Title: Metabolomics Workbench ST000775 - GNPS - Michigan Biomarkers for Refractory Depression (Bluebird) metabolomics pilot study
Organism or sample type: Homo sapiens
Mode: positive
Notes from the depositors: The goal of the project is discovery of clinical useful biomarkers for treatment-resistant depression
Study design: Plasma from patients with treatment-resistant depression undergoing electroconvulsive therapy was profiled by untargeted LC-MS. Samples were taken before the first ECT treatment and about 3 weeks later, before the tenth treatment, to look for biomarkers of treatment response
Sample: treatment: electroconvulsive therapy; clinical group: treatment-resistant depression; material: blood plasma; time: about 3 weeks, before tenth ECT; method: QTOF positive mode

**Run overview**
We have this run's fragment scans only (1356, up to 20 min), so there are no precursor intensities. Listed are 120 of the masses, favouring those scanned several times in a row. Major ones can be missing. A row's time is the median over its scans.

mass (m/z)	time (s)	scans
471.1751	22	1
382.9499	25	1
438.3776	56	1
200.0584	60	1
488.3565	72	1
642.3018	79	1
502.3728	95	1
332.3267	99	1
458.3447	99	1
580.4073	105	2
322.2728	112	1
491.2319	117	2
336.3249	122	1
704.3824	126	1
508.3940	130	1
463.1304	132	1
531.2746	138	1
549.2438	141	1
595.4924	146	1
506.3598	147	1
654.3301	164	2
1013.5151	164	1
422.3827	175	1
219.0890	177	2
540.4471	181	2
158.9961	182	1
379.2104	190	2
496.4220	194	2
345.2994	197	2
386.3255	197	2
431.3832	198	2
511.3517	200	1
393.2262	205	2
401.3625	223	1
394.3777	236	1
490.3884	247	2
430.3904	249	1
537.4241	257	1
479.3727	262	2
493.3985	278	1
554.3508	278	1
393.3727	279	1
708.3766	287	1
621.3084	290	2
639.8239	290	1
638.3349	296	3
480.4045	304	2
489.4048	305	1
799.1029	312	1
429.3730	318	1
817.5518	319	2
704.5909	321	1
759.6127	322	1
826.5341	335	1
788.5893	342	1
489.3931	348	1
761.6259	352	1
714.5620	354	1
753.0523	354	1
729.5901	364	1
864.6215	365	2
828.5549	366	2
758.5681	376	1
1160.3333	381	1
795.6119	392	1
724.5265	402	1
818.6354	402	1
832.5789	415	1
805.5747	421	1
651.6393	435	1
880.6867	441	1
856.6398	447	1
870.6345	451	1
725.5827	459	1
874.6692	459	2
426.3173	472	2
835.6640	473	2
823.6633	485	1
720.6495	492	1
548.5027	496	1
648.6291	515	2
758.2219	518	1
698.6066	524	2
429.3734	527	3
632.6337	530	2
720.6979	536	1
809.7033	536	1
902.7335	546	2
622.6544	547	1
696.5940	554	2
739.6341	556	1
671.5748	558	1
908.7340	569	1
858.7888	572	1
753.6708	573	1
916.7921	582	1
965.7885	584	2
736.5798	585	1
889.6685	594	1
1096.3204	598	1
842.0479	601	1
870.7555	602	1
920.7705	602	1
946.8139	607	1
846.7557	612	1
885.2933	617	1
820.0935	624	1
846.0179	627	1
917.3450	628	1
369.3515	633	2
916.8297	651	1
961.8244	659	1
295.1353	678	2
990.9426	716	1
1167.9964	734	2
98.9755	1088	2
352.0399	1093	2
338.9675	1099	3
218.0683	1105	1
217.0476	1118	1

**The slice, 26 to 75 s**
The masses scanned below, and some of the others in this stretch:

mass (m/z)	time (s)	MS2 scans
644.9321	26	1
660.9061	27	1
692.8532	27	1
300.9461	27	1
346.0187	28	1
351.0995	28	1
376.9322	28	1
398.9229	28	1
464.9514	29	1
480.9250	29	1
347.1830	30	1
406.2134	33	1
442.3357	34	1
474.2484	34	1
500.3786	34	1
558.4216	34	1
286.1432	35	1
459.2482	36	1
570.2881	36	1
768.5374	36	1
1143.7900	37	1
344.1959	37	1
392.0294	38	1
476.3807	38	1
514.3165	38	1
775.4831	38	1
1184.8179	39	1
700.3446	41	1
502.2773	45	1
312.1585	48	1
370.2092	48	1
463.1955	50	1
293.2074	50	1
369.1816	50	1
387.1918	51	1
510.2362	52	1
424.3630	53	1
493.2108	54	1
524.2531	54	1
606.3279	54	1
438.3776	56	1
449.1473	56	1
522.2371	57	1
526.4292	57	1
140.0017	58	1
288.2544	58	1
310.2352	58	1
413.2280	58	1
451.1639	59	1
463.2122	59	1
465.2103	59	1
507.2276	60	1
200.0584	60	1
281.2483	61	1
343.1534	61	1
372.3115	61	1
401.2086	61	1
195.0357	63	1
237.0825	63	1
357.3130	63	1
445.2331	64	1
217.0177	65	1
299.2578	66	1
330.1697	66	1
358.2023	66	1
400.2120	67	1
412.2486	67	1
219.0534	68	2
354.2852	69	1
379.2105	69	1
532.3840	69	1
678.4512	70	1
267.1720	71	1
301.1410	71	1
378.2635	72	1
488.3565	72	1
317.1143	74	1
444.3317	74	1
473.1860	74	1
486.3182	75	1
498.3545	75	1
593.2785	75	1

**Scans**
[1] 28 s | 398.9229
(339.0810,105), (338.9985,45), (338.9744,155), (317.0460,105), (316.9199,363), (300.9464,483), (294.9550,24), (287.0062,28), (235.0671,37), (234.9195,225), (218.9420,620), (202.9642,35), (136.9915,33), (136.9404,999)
Reads as inorganic or metal-containing ion. (p = 0.80)

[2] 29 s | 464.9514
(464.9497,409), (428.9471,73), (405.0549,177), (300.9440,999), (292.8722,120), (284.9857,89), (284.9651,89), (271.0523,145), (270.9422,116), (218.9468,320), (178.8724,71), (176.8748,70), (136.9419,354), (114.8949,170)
Reads as inorganic or metal-containing ion. A better scan would help confirm this. (p = 0.67)

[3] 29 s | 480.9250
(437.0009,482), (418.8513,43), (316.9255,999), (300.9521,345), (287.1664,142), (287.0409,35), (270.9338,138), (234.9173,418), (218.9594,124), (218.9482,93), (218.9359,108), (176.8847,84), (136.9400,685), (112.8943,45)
Reads as inorganic or metal-containing ion. (p = 0.80)

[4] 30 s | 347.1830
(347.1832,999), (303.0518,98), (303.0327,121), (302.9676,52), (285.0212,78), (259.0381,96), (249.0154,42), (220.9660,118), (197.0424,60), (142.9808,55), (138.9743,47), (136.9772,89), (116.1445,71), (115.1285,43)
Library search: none. No confident formula. By mass alone: 116.1445 C7H18N+.

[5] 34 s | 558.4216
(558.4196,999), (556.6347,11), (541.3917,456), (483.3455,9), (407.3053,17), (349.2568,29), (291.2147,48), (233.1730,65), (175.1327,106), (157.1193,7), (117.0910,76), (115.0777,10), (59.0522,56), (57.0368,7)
Best ion formula, uncertain: C27H60NO10+. The call may need more than this one scan.

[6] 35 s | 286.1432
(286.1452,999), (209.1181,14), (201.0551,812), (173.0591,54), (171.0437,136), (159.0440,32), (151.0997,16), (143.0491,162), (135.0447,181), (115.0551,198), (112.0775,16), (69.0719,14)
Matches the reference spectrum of Piperine. Formula C17H19NO3, ion [M+H]+, structure O=C(C=CC=Cc1ccc2c(c1)OCO2)N1CCCCC1. No standard was run, so an isomer is possible.
Annotated peaks:
  115.0551 C9H7+
  135.0447 C8H7O2+
  143.0491 C10H7O+
  159.0440 C10H7O2+
  171.0437 C11H7O2+
  173.0591 C11H9O2+
  201.0551 C12H9O3+ (loss of C5H11N)
  286.1452 precursor

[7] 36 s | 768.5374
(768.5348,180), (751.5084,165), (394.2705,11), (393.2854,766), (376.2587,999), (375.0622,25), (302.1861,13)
[2M+NH4]+ of C21H33N3O3; best candidate, uncertain: CC(C)(C)C(=O)Nc1cc(NC(=O)C(C)(C)C)cc(NC(=O)C(C)(C)C)c1. This ion alone may not settle the call. (p = 0.51).
Annotated peaks:
  751.5084 C42H67N6O6+ (loss of NH3)
  768.5348 precursor

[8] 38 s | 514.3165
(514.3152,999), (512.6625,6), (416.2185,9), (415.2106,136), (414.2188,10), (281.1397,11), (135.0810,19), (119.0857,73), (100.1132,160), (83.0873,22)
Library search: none. Candidate ion formulas, none certain: C30H44NO6+, score 0.37. By mass alone: 119.0857 C9H11+, 100.1132 C6H14N+.

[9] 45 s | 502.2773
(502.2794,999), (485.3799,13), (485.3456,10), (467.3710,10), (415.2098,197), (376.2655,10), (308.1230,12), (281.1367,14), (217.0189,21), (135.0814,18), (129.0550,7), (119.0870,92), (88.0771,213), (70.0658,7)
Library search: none. No confident formula. By mass alone: 135.0814 C9H11O+, 88.0771 C4H10NO+.

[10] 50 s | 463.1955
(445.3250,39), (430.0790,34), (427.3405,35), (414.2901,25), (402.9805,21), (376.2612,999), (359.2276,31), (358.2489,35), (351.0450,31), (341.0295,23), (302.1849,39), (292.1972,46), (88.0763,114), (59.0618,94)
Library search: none. Candidate ion formulas, none certain: C24H32KN4OS+, score 0.53. Top candidate: [M+K]+ of C24H32N4OS. By mass alone: 88.0763 C4H10NO+.

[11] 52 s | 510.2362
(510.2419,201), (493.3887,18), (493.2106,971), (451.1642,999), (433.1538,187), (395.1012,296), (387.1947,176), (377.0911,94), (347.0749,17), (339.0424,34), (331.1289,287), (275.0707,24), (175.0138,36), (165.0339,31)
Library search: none. No confident formula. Losses from the precursor: NH3 to 493.2106, C3H9N to 451.1642.

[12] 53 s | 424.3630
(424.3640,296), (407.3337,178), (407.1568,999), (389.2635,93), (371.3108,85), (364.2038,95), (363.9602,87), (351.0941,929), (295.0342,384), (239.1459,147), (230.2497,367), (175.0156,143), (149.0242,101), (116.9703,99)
Best ion formula, uncertain: C22H50NO6+. The call may need more than this one scan. Much of the strong signal is not assigned to this ion.

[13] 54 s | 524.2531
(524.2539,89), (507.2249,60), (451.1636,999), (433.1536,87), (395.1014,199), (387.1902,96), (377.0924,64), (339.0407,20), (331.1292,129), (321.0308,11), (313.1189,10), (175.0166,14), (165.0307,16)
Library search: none. No confident formula.

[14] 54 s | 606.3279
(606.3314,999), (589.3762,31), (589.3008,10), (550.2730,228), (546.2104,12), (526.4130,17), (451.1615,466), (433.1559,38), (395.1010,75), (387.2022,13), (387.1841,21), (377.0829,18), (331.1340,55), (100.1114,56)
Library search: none. Candidate ion formulas, none certain: C29H52NO10S+, score 0.22. By mass alone: 100.1114 C6H14N+.

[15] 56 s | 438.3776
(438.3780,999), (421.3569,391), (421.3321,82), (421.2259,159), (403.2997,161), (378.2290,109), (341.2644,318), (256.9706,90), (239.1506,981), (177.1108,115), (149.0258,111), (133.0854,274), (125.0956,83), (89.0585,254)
Best ion formula, uncertain: C23H52NO6+.

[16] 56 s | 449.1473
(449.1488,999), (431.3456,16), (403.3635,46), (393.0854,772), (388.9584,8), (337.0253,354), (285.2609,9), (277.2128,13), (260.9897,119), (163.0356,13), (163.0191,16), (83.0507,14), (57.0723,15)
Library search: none. Candidate ion formulas, none certain: C21H26N2O7P+, score 0.10. Losses from the precursor: C4H8 to 393.0854.

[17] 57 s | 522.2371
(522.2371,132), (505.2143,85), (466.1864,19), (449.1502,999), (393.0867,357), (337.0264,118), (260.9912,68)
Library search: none. No confident formula.

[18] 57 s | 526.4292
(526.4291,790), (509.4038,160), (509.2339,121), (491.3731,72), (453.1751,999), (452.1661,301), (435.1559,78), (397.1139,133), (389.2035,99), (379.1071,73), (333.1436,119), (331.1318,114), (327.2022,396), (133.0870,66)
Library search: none. No confident formula. Losses from the precursor: NH3 to 509.4038. By mass alone: 133.0870 C6H13O3+.

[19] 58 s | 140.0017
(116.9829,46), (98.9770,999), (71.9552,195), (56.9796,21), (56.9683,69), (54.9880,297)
Reads as inorganic or metal-containing ion. (p = 0.80)

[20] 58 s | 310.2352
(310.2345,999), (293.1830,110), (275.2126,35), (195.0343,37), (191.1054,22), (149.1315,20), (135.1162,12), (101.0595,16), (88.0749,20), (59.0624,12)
Composition C16H33NNaO3+; not identified further. This ion alone may not settle the call.

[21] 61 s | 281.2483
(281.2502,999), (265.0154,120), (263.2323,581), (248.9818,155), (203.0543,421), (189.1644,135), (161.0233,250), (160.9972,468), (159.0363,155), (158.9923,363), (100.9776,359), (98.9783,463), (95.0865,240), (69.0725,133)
Best ion formula, uncertain: C18H33O2+. A better scan would help confirm this. Much of the strong signal is not assigned to this ion.

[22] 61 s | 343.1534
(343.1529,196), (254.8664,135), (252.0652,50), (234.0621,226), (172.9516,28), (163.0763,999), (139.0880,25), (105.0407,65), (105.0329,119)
[M+H]+ of C20H22O5; best candidate, uncertain: Di(propylene glycol) dibenzoate, CC(COCC(C)OC(=O)c1ccccc1)OC(=O)c1ccccc1. A better scan would help confirm this. (p = 0.56).
Possible structures for C20H22O5 [M+H]+ (probability):
  0.56 Di(propylene glycol) dibenzoate, CC(COCC(C)OC(=O)c1ccccc1)OC(=O)c1ccccc1
  0.07 2-(2-benzoyloxypropoxy)propyl benzoate, CC(COC(=O)c1ccccc1)OCC(C)OC(=O)c1ccccc1
  0.07 3-(3-benzoyloxypropoxy)propyl benzoate, O=C(OCCCOCCCOC(=O)c1ccccc1)c1ccccc1
  0.30 not listed
Annotated peaks:
  105.0329 C7H5O+
  163.0763 C10H11O2+
  343.1529 precursor

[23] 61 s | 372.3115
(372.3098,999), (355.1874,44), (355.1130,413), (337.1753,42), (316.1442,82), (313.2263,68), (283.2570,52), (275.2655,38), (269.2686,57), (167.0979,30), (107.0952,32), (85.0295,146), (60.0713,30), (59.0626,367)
Best ion formula, uncertain: C21H42NO4+. A better scan would help confirm this.

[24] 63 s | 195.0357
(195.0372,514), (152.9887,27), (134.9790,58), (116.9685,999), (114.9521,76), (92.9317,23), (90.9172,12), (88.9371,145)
Reads as inorganic or metal-containing ion. (p = 0.80)

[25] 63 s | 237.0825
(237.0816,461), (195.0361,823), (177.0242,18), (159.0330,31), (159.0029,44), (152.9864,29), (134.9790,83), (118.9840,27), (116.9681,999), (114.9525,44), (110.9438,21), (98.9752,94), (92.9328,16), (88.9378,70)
Reads as inorganic or metal-containing ion. (p = 0.93)

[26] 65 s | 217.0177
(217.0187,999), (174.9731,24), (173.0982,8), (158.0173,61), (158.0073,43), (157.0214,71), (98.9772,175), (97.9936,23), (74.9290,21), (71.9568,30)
Likely iron adduct ion: FeC10H11NO+. (p = 0.55)

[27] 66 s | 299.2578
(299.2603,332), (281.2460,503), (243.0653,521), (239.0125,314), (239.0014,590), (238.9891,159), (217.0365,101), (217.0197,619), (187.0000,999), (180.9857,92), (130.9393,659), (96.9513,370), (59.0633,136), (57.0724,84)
Best ion formula, uncertain: C18H35O3+. Much of the strong signal is not assigned to this ion.

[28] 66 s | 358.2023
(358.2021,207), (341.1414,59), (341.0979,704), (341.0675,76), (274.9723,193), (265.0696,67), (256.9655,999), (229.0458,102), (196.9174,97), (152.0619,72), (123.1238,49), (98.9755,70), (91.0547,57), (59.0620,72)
Reads as metal adduct ion. (p = 0.62)

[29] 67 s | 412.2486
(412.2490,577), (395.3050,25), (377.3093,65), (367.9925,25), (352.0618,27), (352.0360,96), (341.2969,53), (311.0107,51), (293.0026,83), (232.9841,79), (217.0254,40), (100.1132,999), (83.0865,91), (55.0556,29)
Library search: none. Candidate ion formulas, none certain: C25H34NO4+, score 0.16. By mass alone: 100.1132 C6H14N+, 83.0865 C6H11+.

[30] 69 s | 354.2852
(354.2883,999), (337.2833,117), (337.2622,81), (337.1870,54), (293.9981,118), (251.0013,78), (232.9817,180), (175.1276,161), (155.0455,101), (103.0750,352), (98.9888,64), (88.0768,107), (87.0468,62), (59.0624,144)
Best ion formula, uncertain: C17H40NO6+. The call may need more than this one scan.

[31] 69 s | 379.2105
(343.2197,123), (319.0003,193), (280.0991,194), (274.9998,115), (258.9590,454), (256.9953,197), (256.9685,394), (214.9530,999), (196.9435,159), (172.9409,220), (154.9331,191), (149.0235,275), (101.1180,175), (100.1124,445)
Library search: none. No confident formula. By mass alone: 100.1124 C6H14N+.

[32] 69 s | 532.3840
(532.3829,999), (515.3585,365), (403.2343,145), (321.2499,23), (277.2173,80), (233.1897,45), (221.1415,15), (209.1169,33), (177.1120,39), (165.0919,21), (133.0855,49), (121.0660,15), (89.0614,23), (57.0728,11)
Likely CC(C)(C)CC(C)(C)c1ccc(OCCOCCOCCOCCOCCOCCOCCO)cc1 (C28H50O8, [M+NH4]+). (p = 0.72).
Possible structures for C28H50O8 [M+NH4]+ (probability):
  0.72 CC(C)(C)CC(C)(C)c1ccc(OCCOCCOCCOCCOCCOCCOCCO)cc1
  0.03 CCCCCC(C)(C)c1ccc(OCCOCCOCCOCCOCCOCCOCCO)cc1
  0.25 not listed
Annotated peaks:
  121.0660 C8H9O+
  165.0919 C10H13O2+
  209.1169 C12H17O3+
  233.1897 C16H25O+
  277.2173 C18H29O2+
  403.2343 C20H35O8+
  515.3585 C28H51O8+ (loss of NH3)
  532.3829 precursor

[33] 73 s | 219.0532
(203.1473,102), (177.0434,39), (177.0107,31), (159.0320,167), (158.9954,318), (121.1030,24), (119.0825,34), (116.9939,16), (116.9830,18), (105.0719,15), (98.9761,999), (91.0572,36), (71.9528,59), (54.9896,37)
Reads as metal adduct ion. (p = 0.60)

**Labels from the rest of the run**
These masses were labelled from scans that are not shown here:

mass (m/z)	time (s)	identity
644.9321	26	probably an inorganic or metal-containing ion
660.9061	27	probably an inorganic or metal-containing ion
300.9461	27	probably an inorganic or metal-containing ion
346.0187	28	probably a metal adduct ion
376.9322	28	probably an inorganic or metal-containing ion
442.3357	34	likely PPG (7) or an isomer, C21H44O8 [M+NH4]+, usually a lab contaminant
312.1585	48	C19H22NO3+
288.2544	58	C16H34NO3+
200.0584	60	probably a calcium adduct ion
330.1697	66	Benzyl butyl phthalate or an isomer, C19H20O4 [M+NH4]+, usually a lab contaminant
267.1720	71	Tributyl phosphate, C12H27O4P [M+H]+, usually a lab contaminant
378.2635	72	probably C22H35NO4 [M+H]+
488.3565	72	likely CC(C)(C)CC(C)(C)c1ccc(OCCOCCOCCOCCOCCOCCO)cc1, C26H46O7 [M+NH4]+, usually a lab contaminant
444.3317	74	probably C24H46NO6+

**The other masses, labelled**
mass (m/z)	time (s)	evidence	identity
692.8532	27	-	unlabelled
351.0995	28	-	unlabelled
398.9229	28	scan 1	probably an inorganic or metal-containing ion
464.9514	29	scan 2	probably an inorganic or metal-containing ion
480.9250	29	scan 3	probably an inorganic or metal-containing ion
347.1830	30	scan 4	unlabelled
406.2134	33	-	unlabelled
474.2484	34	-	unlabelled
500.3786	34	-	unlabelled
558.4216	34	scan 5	tentatively C27H60NO10+
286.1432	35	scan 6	putatively Piperine, C17H19NO3 [M+H]+
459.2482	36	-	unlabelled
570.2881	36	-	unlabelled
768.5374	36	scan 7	tentatively CC(C)(C)C(=O)Nc1cc(NC(=O)C(C)(C)C)cc(NC(=O)C(C)(C)C)c1, C21H33N3O3 [2M+NH4]+, usually a lab contaminant
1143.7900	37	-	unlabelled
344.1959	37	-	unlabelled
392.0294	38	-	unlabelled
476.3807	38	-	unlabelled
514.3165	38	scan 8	unlabelled
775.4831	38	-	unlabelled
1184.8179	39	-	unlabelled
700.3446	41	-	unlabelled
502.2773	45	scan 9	unlabelled
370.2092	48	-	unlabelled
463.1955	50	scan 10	unlabelled
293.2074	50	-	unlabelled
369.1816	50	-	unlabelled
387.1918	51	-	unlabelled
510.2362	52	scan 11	unlabelled
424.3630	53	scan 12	tentatively C22H50NO6+ (the spectrum may be mixed)
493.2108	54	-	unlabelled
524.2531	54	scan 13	unlabelled
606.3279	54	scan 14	unlabelled
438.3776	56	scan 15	tentatively C23H52NO6+
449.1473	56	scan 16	unlabelled
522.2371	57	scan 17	unlabelled
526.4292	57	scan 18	unlabelled
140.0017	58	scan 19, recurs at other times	probably an inorganic or metal-containing ion (perhaps background, or a peak's tail)
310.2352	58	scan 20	probably C16H33NNaO3+
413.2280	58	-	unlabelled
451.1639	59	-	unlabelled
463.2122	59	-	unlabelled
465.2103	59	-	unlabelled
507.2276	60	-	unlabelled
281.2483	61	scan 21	tentatively C18H33O2+ (the spectrum may be mixed)
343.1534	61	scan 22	tentatively Di(propylene glycol) dibenzoate, C20H22O5 [M+H]+, usually a lab contaminant
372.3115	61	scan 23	tentatively C21H42NO4+
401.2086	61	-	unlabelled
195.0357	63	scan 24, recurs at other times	probably an inorganic or metal-containing ion (perhaps background, or a peak's tail)
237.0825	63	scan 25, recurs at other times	probably an inorganic or metal-containing ion (perhaps background, or a peak's tail)
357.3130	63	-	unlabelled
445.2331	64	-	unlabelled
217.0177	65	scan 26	probably an iron adduct ion
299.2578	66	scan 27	tentatively C18H35O3+ (the spectrum may be mixed)
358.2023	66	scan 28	probably a metal adduct ion
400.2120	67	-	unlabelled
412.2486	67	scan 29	unlabelled
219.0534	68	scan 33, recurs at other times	probably a metal adduct ion (perhaps background, or a peak's tail)
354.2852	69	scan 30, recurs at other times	tentatively C17H40NO6+ (perhaps background, or a peak's tail)
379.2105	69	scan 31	unlabelled
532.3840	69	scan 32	likely CC(C)(C)CC(C)(C)c1ccc(OCCOCCOCCOCCOCCOCCOCCO)cc1, C28H50O8 [M+NH4]+, usually a lab contaminant
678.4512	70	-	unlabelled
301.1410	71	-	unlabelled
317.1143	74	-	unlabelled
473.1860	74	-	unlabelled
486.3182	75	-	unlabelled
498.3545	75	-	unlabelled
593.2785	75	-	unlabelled